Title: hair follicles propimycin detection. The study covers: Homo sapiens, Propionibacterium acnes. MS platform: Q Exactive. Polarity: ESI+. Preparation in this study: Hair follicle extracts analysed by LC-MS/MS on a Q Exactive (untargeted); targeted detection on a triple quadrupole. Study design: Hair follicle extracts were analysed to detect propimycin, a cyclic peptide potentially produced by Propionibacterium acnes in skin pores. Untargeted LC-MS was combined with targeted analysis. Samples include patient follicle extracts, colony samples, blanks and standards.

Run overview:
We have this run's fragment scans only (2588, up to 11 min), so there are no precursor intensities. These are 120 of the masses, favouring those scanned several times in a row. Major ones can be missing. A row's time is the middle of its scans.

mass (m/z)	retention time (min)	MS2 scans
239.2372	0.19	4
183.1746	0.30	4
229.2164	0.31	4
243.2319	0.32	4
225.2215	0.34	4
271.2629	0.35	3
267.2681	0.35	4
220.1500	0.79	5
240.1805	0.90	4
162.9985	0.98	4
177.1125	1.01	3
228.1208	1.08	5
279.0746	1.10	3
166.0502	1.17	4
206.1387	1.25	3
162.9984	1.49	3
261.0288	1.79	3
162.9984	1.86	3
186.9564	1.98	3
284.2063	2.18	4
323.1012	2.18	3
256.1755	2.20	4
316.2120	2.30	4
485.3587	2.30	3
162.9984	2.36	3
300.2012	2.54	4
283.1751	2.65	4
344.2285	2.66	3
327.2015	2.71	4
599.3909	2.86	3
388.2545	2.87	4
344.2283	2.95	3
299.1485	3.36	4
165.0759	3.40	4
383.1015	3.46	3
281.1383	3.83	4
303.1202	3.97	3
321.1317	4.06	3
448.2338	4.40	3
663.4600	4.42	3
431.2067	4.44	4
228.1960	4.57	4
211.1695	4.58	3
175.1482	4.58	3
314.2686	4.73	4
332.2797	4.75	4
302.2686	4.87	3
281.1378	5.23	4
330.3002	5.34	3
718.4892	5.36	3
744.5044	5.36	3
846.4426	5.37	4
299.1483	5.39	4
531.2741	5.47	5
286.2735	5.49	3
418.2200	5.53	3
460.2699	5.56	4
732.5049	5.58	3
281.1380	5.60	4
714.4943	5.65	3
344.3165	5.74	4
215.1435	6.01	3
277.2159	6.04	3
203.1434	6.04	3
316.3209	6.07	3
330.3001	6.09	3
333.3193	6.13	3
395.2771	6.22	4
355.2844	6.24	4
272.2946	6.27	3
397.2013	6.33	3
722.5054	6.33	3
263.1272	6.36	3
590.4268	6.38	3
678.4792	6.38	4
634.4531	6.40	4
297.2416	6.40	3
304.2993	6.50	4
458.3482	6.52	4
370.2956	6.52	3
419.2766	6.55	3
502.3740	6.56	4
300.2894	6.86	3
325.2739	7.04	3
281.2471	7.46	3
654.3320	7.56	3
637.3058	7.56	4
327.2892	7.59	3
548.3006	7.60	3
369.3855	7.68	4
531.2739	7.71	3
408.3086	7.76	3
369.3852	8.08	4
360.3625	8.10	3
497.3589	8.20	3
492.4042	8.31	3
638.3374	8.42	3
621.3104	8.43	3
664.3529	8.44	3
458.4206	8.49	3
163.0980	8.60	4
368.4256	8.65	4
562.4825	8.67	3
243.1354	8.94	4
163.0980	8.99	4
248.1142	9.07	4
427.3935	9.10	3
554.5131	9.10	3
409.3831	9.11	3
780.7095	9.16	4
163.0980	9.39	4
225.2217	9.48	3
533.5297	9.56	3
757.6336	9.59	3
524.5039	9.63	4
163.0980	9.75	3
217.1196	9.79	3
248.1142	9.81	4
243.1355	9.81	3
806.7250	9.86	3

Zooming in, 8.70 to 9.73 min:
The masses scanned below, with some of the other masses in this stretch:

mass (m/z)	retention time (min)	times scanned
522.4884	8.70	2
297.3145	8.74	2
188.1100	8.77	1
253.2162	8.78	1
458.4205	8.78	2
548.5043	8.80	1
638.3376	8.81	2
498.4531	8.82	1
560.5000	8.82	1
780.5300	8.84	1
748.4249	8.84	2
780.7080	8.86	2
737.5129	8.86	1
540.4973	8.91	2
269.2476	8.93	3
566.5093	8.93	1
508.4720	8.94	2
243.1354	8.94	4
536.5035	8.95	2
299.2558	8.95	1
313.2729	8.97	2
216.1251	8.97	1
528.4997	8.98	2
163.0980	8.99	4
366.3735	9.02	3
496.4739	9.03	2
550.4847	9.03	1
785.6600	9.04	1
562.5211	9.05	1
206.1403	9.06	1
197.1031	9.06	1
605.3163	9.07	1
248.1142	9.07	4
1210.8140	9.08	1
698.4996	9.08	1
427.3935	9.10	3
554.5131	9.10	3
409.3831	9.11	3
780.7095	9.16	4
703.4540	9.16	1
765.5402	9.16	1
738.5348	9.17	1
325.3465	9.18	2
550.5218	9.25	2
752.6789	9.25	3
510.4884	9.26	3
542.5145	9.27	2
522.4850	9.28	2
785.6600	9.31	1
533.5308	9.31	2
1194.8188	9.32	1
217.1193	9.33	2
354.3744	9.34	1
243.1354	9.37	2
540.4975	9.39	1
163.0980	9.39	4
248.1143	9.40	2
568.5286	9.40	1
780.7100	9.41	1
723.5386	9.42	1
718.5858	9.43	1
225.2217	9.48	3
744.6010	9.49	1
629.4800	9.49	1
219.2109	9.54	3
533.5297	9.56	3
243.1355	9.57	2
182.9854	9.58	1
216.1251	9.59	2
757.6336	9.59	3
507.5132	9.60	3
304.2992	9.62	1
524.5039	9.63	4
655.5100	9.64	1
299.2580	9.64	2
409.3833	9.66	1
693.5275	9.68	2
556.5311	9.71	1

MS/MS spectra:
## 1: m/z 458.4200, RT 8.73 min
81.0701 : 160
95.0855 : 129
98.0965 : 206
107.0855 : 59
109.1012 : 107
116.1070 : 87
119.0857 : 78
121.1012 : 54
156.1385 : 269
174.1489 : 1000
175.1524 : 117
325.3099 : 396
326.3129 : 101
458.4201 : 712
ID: Composition C27H56NO4+; not identified further. (p = 0.99). Likely class: Fatty Acyls.
Peak formulas, by exact mass: 458.4201 precursor; 325.3099 C21H41O2+; 174.1489 C9H20NO2+; 156.1385 C9H18NO+; 119.0857 C9H11+; 116.1070 C6H14NO+; 109.1012 C8H13+; 107.0855 C8H11+; 98.0965 C6H12N+; 95.0855 C7H11+; 81.0701 C6H9+

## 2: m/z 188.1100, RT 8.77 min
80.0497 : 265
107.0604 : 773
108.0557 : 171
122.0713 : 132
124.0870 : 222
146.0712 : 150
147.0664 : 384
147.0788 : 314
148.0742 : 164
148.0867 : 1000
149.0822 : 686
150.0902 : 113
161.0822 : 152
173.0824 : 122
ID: Not annotated.

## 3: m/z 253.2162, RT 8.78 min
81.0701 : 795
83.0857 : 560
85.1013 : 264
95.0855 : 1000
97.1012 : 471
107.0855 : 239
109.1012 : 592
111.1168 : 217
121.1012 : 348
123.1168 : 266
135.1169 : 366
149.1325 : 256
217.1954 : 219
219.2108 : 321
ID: Composition C16H29O2+; not identified further. (p = 1.00). Likely class: Fatty Acyls.
Peak formulas, by exact mass: 217.1954 C16H25+ (loss of 2 H2O); 149.1325 C11H17+; 111.1168 C8H15+; 109.1012 C8H13+; 107.0855 C8H11+; 97.1012 C7H13+; 95.0855 C7H11+; 85.1013 C6H13+; 83.0857 C6H11+; 81.0701 C6H9+

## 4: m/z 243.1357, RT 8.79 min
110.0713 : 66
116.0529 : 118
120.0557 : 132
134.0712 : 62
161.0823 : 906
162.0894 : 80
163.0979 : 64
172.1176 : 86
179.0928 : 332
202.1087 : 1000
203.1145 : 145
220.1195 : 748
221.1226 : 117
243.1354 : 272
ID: Composition C12H15N6+; not identified further. Another ion of the same compound would help confirm this. (p = 0.97).
Peak formulas, by exact mass: 243.1354 precursor; 202.1087 C10H12N5+ (loss of C2H3N); 163.0979 C8H11N4+ (loss of C4H4N2); 161.0823 C8H9N4+ (loss of C4H6N2); 134.0712 C7H8N3+; 120.0557 C6H6N3+; 110.0713 C5H8N3+

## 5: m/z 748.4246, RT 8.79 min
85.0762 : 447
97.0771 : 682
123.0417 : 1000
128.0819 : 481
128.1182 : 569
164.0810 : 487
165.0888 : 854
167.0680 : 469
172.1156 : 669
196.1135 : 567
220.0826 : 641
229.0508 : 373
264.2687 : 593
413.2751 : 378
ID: Small ions: 128.1182 C6H14N3+, 128.0819 C5H10N3O+, 85.0762 C4H9N2+.

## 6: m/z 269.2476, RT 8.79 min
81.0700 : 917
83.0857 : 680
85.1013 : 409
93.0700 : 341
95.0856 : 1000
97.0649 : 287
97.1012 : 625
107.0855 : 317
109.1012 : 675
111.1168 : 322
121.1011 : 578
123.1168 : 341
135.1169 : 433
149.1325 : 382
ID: Likely formula C17H32O2 ([M+H]+, ion C17H33O2+). (p = 0.79).
Peak formulas, by exact mass: 111.1168 C8H15+; 109.1012 C8H13+; 107.0855 C8H11+; 97.1012 C7H13+; 97.0649 C6H9O+; 95.0856 C7H11+; 93.0700 C7H9+; 85.1013 C6H13+; 83.0857 C6H11+; 81.0700 C6H9+

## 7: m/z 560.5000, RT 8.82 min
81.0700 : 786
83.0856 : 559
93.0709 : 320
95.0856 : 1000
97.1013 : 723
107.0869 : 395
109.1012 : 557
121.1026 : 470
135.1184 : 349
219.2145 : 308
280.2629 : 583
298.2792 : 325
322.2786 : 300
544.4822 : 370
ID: Small ions: 109.1012 C8H13+, 97.1013 C7H13+, 95.0856 C7H11+, 83.0856 C6H11+, 81.0700 C6H9+.

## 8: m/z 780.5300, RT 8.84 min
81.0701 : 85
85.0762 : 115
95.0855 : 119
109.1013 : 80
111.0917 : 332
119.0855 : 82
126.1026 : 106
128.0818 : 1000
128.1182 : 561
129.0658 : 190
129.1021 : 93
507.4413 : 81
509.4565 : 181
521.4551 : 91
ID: Small ions: 129.0658 C5H9N2O2+, 128.1182 C6H14N3+, 128.0818 C5H10N3O+, 126.1026 C6H12N3+, 119.0855 C9H11+, 111.0917 C6H11N2+, 109.1013 C8H13+, 95.0855 C7H11+, 85.0762 C4H9N2+, 81.0701 C6H9+.

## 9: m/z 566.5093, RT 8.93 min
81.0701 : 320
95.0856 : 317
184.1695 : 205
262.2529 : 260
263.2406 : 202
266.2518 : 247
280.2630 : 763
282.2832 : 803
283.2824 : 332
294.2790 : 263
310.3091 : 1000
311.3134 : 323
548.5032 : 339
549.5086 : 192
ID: Small ions: 95.0856 C7H11+, 81.0701 C6H9+.

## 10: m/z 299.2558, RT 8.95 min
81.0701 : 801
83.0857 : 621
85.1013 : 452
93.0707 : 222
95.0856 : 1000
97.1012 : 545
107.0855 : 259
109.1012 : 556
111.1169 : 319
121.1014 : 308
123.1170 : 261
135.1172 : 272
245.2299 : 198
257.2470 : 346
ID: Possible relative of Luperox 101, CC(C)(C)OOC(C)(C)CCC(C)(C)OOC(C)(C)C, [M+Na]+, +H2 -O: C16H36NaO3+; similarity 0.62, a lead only. Small ions: 97.1012 C7H13+, 95.0856 C7H11+, 85.1013 C6H13+, 83.0857 C6H11+, 81.0701 C6H9+.

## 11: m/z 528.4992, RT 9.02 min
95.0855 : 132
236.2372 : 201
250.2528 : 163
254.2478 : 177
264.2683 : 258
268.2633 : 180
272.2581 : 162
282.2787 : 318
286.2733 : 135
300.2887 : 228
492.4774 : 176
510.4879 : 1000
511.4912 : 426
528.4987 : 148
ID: Tentatively the lipid Cer 32:0;O3 (C32H65NO4, [M+H]+). (p = 0.66).
Peak formulas, by exact mass: 528.4987 precursor; 510.4879 C32H64NO3+ (loss of H2O); 492.4774 C32H62NO2+ (loss of 2 H2O); 300.2887 C18H38NO2+; 286.2733 C17H36NO2+; 282.2787 C18H36NO+; 272.2581 C16H34NO2+; 268.2633 C17H34NO+; 264.2683 C18H34N+; 254.2478 C16H32NO+; 250.2528 C17H32N+; 236.2372 C16H30N+; 95.0855 C7H11+

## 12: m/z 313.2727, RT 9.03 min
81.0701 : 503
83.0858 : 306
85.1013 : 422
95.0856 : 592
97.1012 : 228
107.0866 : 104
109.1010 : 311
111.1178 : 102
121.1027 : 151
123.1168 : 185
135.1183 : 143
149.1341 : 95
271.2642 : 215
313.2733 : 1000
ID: Tentatively the lipid MG 16:0 (C19H38O4, [M+H-H2O]+). (p = 0.52).
Peak formulas, by exact mass: 313.2733 precursor; 271.2642 C17H35O2+ (loss of C2H2O); 111.1178 C8H15+; 109.1010 C8H13+; 97.1012 C7H13+; 95.0856 C7H11+; 85.1013 C6H13+; 83.0858 C6H11+; 81.0701 C6H9+

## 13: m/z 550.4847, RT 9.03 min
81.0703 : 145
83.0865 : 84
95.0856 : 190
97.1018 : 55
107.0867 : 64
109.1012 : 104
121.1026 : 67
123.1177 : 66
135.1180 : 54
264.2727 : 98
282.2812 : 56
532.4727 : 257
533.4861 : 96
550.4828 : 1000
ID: Ranked ion formulas (unconfirmed): C34H64NO4+ 0.92. If right, neutral C34H63NO4, [M+H]+. Assuming C34H64NO4+: fragments: 532.4727 C34H62NO3+, 109.1012 C8H13+, 97.1018 C7H13+, 95.0856 C7H11+, 83.0865 C6H11+, 81.0703 C6H9+. Mass differences fit H2O to 532.4727.

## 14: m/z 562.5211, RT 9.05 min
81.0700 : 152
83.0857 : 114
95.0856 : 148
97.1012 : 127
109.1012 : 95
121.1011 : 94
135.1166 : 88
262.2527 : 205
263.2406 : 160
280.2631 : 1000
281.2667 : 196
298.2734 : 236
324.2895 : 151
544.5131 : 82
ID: Best ion formula, uncertain: C36H68NO3+. (p = 0.87).
Peak formulas, by exact mass: 324.2895 C20H38NO2+; 298.2734 C18H36NO2+; 280.2631 C18H34NO+; 262.2527 C18H32N+; 109.1012 C8H13+; 97.1012 C7H13+; 95.0856 C7H11+; 83.0857 C6H11+; 81.0700 C6H9+

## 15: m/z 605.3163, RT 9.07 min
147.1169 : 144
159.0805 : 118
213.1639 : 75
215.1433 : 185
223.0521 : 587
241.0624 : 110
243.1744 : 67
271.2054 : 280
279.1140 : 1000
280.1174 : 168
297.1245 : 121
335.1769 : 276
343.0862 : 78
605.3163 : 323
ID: C33H50O6P2, [M+H]+: Bis (2,4-di-tert-butylphenyl) pentaerythritol diphosphite or an isomer (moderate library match). CC(C)(C)c1ccc(OP2OCC3(CO2)COP(Oc2ccc(C(C)(C)C)cc2C(C)(C)C)OC3)c(C(C)(C)C)c1.
Peak formulas, by exact mass: 605.3163 precursor; 279.1140 C15H20O3P+; 271.2054 C19H27O+; 243.1744 C17H23O+; 223.0521 C11H12O3P+; 215.1433 C15H19O+; 213.1639 C16H21+; 159.0805 C11H11O+; 147.1169 C11H15+

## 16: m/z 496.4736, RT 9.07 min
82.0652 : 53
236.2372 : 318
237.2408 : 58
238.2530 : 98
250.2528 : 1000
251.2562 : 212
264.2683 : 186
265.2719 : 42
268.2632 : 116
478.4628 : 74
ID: Likely formula C31H61NO3 ([M+H]+, ion C31H62NO3+). (p = 0.99).
Peak formulas, by exact mass: 478.4628 C31H60NO2+ (loss of H2O); 268.2632 C17H34NO+; 264.2683 C18H34N+; 250.2528 C17H32N+; 238.2530 C16H32N+; 236.2372 C16H30N+; 82.0652 C5H8N+

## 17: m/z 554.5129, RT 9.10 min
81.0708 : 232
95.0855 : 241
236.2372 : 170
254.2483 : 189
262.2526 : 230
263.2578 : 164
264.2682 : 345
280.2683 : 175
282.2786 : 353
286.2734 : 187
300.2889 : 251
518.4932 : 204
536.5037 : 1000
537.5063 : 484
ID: Tentatively the lipid Cer 34:1;O3 (C34H67NO4, [M+H]+). (p = 0.58).
Peak formulas, by exact mass: 536.5037 C34H66NO3+ (loss of H2O); 518.4932 C34H64NO2+ (loss of 2 H2O); 300.2889 C18H38NO2+; 286.2734 C17H36NO2+; 282.2786 C18H36NO+; 264.2682 C18H34N+; 262.2526 C18H32N+; 254.2483 C16H32NO+; 236.2372 C16H30N+; 95.0855 C7H11+; 81.0708 C6H9+

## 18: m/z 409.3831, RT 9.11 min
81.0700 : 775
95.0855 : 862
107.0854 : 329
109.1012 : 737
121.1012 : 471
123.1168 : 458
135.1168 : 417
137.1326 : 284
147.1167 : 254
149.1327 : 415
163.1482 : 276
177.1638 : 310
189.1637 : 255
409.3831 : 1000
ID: Composition C30H49+; not identified further. (p = 1.00).
Peak formulas, by exact mass: 409.3831 precursor; 189.1637 C14H21+; 177.1638 C13H21+; 163.1482 C12H19+; 149.1327 C11H17+; 147.1167 C11H15+; 137.1326 C10H17+; 109.1012 C8H13+; 107.0854 C8H11+; 95.0855 C7H11+; 81.0700 C6H9+

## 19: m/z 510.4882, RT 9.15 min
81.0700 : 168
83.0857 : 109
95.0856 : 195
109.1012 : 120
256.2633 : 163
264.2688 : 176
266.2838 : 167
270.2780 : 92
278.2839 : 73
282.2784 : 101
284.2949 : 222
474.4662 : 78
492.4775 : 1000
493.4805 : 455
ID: Likely formula C32H63NO3 ([M+H]+, ion C32H64NO3+). (p = 0.99).
Peak formulas, by exact mass: 492.4775 C32H62NO2+ (loss of H2O); 474.4662 C32H60NO+ (loss of 2 H2O); 284.2949 C18H38NO+; 282.2784 C18H36NO+; 278.2839 C19H36N+; 270.2780 C17H36NO+; 266.2838 C18H36N+; 264.2688 C18H34N+; 256.2633 C16H34NO+; 109.1012 C8H13+; 95.0856 C7H11+; 83.0857 C6H11+; 81.0700 C6H9+

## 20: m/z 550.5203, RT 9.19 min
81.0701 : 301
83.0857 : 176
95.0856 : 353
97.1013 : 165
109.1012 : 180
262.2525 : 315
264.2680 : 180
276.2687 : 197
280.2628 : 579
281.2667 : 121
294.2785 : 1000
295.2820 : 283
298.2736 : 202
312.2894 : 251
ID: Formula C35H67NO3 ([M+H]+), rings plus double bonds: 3. No structure assigned.
Peak formulas, by exact mass: 312.2894 C19H38NO2+; 298.2736 C18H36NO2+; 294.2785 C19H36NO+; 280.2628 C18H34NO+; 276.2687 C19H34N+; 264.2680 C18H34N+; 262.2525 C18H32N+; 109.1012 C8H13+; 97.1013 C7H13+; 95.0856 C7H11+; 83.0857 C6H11+; 81.0701 C6H9+

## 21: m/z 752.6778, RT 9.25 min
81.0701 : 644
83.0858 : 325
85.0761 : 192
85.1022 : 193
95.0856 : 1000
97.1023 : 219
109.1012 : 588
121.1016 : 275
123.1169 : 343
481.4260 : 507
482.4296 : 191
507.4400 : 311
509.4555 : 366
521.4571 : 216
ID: [M+NH4]+ of TG 43:1, C46H86O6 (rule-based lipid annotation). Only the total of carbons and double bonds is known.
Peak formulas, by exact mass: 521.4571 C33H61O4+; 509.4555 C32H61O4+; 507.4400 C32H59O4+; 481.4260 C30H57O4+; 109.1012 C8H13+; 95.0856 C7H11+; 85.1022 C6H13+; 83.0858 C6H11+; 81.0701 C6H9+

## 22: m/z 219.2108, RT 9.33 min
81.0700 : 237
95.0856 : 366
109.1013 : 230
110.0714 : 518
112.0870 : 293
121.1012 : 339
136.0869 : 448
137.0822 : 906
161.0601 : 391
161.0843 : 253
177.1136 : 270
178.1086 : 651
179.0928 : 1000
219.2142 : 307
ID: Best ion formula, uncertain: C16H27+. Some main peaks are unassigned, so the spectrum may be mixed.

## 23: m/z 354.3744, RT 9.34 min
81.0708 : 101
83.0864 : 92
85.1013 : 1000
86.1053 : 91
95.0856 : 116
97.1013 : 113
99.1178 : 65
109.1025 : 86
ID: Ranked ion formulas (unconfirmed): C23H48NO+ 0.49. Small ions: 97.1013 C7H13+, 95.0856 C7H11+, 85.1013 C6H13+.

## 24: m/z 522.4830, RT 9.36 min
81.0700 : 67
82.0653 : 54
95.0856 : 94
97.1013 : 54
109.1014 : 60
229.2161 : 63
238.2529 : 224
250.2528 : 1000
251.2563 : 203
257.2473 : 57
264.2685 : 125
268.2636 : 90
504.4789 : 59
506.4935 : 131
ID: Small ions: 109.1014 C8H13+, 97.1013 C7H13+, 95.0856 C7H11+, 82.0653 C5H8N+, 81.0700 C6H9+.

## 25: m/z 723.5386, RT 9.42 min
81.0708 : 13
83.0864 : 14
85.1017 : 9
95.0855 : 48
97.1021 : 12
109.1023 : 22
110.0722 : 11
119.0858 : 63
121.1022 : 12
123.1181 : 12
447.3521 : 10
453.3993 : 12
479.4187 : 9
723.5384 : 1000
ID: Small ions: 119.0858 C9H11+, 95.0855 C7H11+, 85.1017 C6H13+, 83.0864 C6H11+.

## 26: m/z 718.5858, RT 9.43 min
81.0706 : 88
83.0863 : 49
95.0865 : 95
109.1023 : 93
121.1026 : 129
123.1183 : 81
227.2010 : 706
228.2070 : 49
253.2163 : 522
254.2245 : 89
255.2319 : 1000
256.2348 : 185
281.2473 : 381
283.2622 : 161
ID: Ranked ion formulas (unconfirmed): C39H81N3O6P+ 0.14. Small ions: 81.0706 C6H9+.

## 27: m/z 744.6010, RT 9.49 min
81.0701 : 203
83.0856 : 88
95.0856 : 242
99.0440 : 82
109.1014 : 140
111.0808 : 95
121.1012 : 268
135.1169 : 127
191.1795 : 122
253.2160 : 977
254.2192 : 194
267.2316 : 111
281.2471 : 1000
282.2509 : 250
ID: Small ions: 111.0808 C7H11O+, 109.1014 C8H13+, 99.0440 C5H7O2+, 95.0856 C7H11+, 83.0856 C6H11+, 81.0701 C6H9+.

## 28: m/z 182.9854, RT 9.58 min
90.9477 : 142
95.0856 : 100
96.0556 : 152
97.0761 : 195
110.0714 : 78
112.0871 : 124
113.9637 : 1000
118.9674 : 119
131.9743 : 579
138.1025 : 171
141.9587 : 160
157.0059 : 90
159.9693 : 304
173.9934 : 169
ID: Reads as inorganic or metal-containing ion. (p = 0.80)

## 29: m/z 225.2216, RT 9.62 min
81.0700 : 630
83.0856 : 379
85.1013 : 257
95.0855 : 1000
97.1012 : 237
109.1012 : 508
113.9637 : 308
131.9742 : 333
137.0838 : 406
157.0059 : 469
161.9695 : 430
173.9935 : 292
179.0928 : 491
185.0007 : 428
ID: Best ion formula, uncertain: C15H29O+. Some main peaks are unassigned, so the spectrum may be mixed.

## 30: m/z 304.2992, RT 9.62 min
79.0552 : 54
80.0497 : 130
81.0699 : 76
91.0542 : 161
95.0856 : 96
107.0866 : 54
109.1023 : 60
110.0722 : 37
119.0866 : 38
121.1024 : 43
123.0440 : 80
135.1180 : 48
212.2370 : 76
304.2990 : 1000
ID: [M]+ of C21H38N; probably Cetylpyridinium, CCCCCCCCCCCCCCCC[n+]1ccccc1 or a near isomer. (p = 0.82). Likely class: Pyridines and derivatives. This scan alone may not settle the call.
Peak formulas, by exact mass: 304.2990 precursor; 212.2370 C14H30N+ (loss of C7H8); 119.0866 C9H11+; 95.0856 C7H11+; 91.0542 C7H7+; 81.0699 C6H9+; 80.0497 C5H6N+; 79.0552 C6H7+

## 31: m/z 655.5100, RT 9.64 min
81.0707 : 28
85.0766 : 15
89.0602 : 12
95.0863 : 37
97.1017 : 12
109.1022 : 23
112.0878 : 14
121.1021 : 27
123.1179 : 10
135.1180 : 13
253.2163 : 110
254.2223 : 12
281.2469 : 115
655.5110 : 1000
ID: Small ions: 97.1017 C7H13+, 95.0863 C7H11+, 89.0602 C4H9O2+, 85.0766 C4H9N2+.

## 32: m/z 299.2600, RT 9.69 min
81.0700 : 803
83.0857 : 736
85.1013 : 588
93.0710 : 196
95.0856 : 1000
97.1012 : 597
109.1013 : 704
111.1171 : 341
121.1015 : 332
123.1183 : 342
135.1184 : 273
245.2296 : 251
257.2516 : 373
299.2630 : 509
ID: Small ions: 111.1171 C8H15+, 109.1013 C8H13+, 97.1012 C7H13+, 95.0856 C7H11+, 85.1013 C6H13+, 83.0857 C6H11+, 81.0700 C6H9+.

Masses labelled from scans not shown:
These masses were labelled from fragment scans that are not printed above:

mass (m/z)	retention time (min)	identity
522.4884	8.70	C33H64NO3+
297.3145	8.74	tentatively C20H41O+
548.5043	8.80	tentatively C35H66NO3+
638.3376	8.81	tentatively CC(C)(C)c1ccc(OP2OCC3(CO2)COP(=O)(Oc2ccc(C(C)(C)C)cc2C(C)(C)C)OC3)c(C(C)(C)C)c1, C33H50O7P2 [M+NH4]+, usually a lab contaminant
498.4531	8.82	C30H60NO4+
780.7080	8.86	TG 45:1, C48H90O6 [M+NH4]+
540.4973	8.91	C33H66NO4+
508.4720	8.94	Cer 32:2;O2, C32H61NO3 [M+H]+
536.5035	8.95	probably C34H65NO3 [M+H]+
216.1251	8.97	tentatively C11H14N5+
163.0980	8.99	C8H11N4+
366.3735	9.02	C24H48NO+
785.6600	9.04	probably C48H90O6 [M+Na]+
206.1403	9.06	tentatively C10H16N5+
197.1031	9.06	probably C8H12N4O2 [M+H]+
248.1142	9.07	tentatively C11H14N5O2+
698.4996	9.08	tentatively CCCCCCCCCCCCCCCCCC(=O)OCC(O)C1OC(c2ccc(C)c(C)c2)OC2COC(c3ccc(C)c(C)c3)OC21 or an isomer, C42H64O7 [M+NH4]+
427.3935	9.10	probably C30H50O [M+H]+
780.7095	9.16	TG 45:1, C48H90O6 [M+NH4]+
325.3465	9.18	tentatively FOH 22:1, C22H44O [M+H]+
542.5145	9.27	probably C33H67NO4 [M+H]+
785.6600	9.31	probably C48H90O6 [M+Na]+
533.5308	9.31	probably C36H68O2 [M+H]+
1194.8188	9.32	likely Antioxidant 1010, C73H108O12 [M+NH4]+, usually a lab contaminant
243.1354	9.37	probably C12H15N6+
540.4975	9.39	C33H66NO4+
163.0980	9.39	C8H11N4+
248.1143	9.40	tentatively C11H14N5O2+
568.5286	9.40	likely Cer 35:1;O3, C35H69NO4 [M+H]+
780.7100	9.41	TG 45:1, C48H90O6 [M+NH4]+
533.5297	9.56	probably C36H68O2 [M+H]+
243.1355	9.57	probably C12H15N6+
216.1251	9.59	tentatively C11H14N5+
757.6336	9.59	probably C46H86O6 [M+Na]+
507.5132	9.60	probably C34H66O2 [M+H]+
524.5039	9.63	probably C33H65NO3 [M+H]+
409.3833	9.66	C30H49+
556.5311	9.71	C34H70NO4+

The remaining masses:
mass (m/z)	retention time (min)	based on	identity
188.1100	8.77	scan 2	unknown
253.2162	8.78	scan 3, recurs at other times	C16H29O2+ (perhaps background, or a peak's tail)
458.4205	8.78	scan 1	C27H56NO4+
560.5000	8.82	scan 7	unknown
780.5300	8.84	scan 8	unknown
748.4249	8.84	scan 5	unknown
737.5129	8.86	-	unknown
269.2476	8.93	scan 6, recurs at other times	probably C17H32O2 [M+H]+ (perhaps background, or a peak's tail)
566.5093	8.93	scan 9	unknown
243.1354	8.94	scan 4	probably C12H15N6+
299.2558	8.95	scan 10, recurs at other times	unknown (perhaps background, or a peak's tail)
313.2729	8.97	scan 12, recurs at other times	tentatively MG 16:0, C19H38O4 [M+H-H2O]+ (perhaps background, or a peak's tail)
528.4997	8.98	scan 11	tentatively Cer 32:0;O3, C32H65NO4 [M+H]+
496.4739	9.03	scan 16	probably C31H61NO3 [M+H]+
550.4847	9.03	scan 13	unknown
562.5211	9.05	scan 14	tentatively C36H68NO3+
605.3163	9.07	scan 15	tentatively Bis (2,4-di-tert-butylphenyl) pentaerythritol diphosphite or an isomer, C33H50O6P2 [M+H]+, usually a lab contaminant
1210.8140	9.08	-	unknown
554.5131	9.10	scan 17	tentatively Cer 34:1;O3, C34H67NO4 [M+H]+
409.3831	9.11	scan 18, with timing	probably [M+H-H2O]+ of the molecule that gives 427.3935 (C30H50O)
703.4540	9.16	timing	probably [M+Na]+ of the molecule that gives 698.4996 (C42H64O7)
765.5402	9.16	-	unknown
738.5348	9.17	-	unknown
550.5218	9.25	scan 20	probably C35H67NO3 [M+H]+
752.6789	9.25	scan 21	TG 43:1, C46H86O6 [M+NH4]+
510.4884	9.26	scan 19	probably C32H63NO3 [M+H]+
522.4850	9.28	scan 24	unknown
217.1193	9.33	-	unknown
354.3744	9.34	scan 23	unknown
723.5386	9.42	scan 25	unknown
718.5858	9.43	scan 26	unknown
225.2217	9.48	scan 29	tentatively C15H29O+ (the spectrum may be mixed)
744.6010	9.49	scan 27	unknown
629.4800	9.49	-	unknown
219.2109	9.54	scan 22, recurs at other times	tentatively C16H27+ (the spectrum may be mixed) (perhaps background, or a peak's tail)
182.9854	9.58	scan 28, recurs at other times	probably an inorganic or metal-containing ion (perhaps background, or a peak's tail)
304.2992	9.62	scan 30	likely Cetylpyridinium or an isomer, C21H38N [M]+, usually a lab contaminant
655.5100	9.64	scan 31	unknown
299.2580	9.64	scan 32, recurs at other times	unknown (perhaps background, or a peak's tail)
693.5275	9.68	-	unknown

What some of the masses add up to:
- At 9.08 min, 2 masses probably come from one molecule, tentatively CCCCCCCCCCCCCCCCCC(=O)OCC(O)C1OC(c2ccc(C)c(C)c2)OC2COC(c3ccc(C)c(C)c3)OC21 or an isomer (C42H64O7): 698.4996 [M+NH4]+ and 703.4540 [M+Na]+.
- At 9.10 min, 2 masses probably come from one molecule, C30H50O: 427.3935 [M+H]+ and 409.3831 [M+H-H2O]+.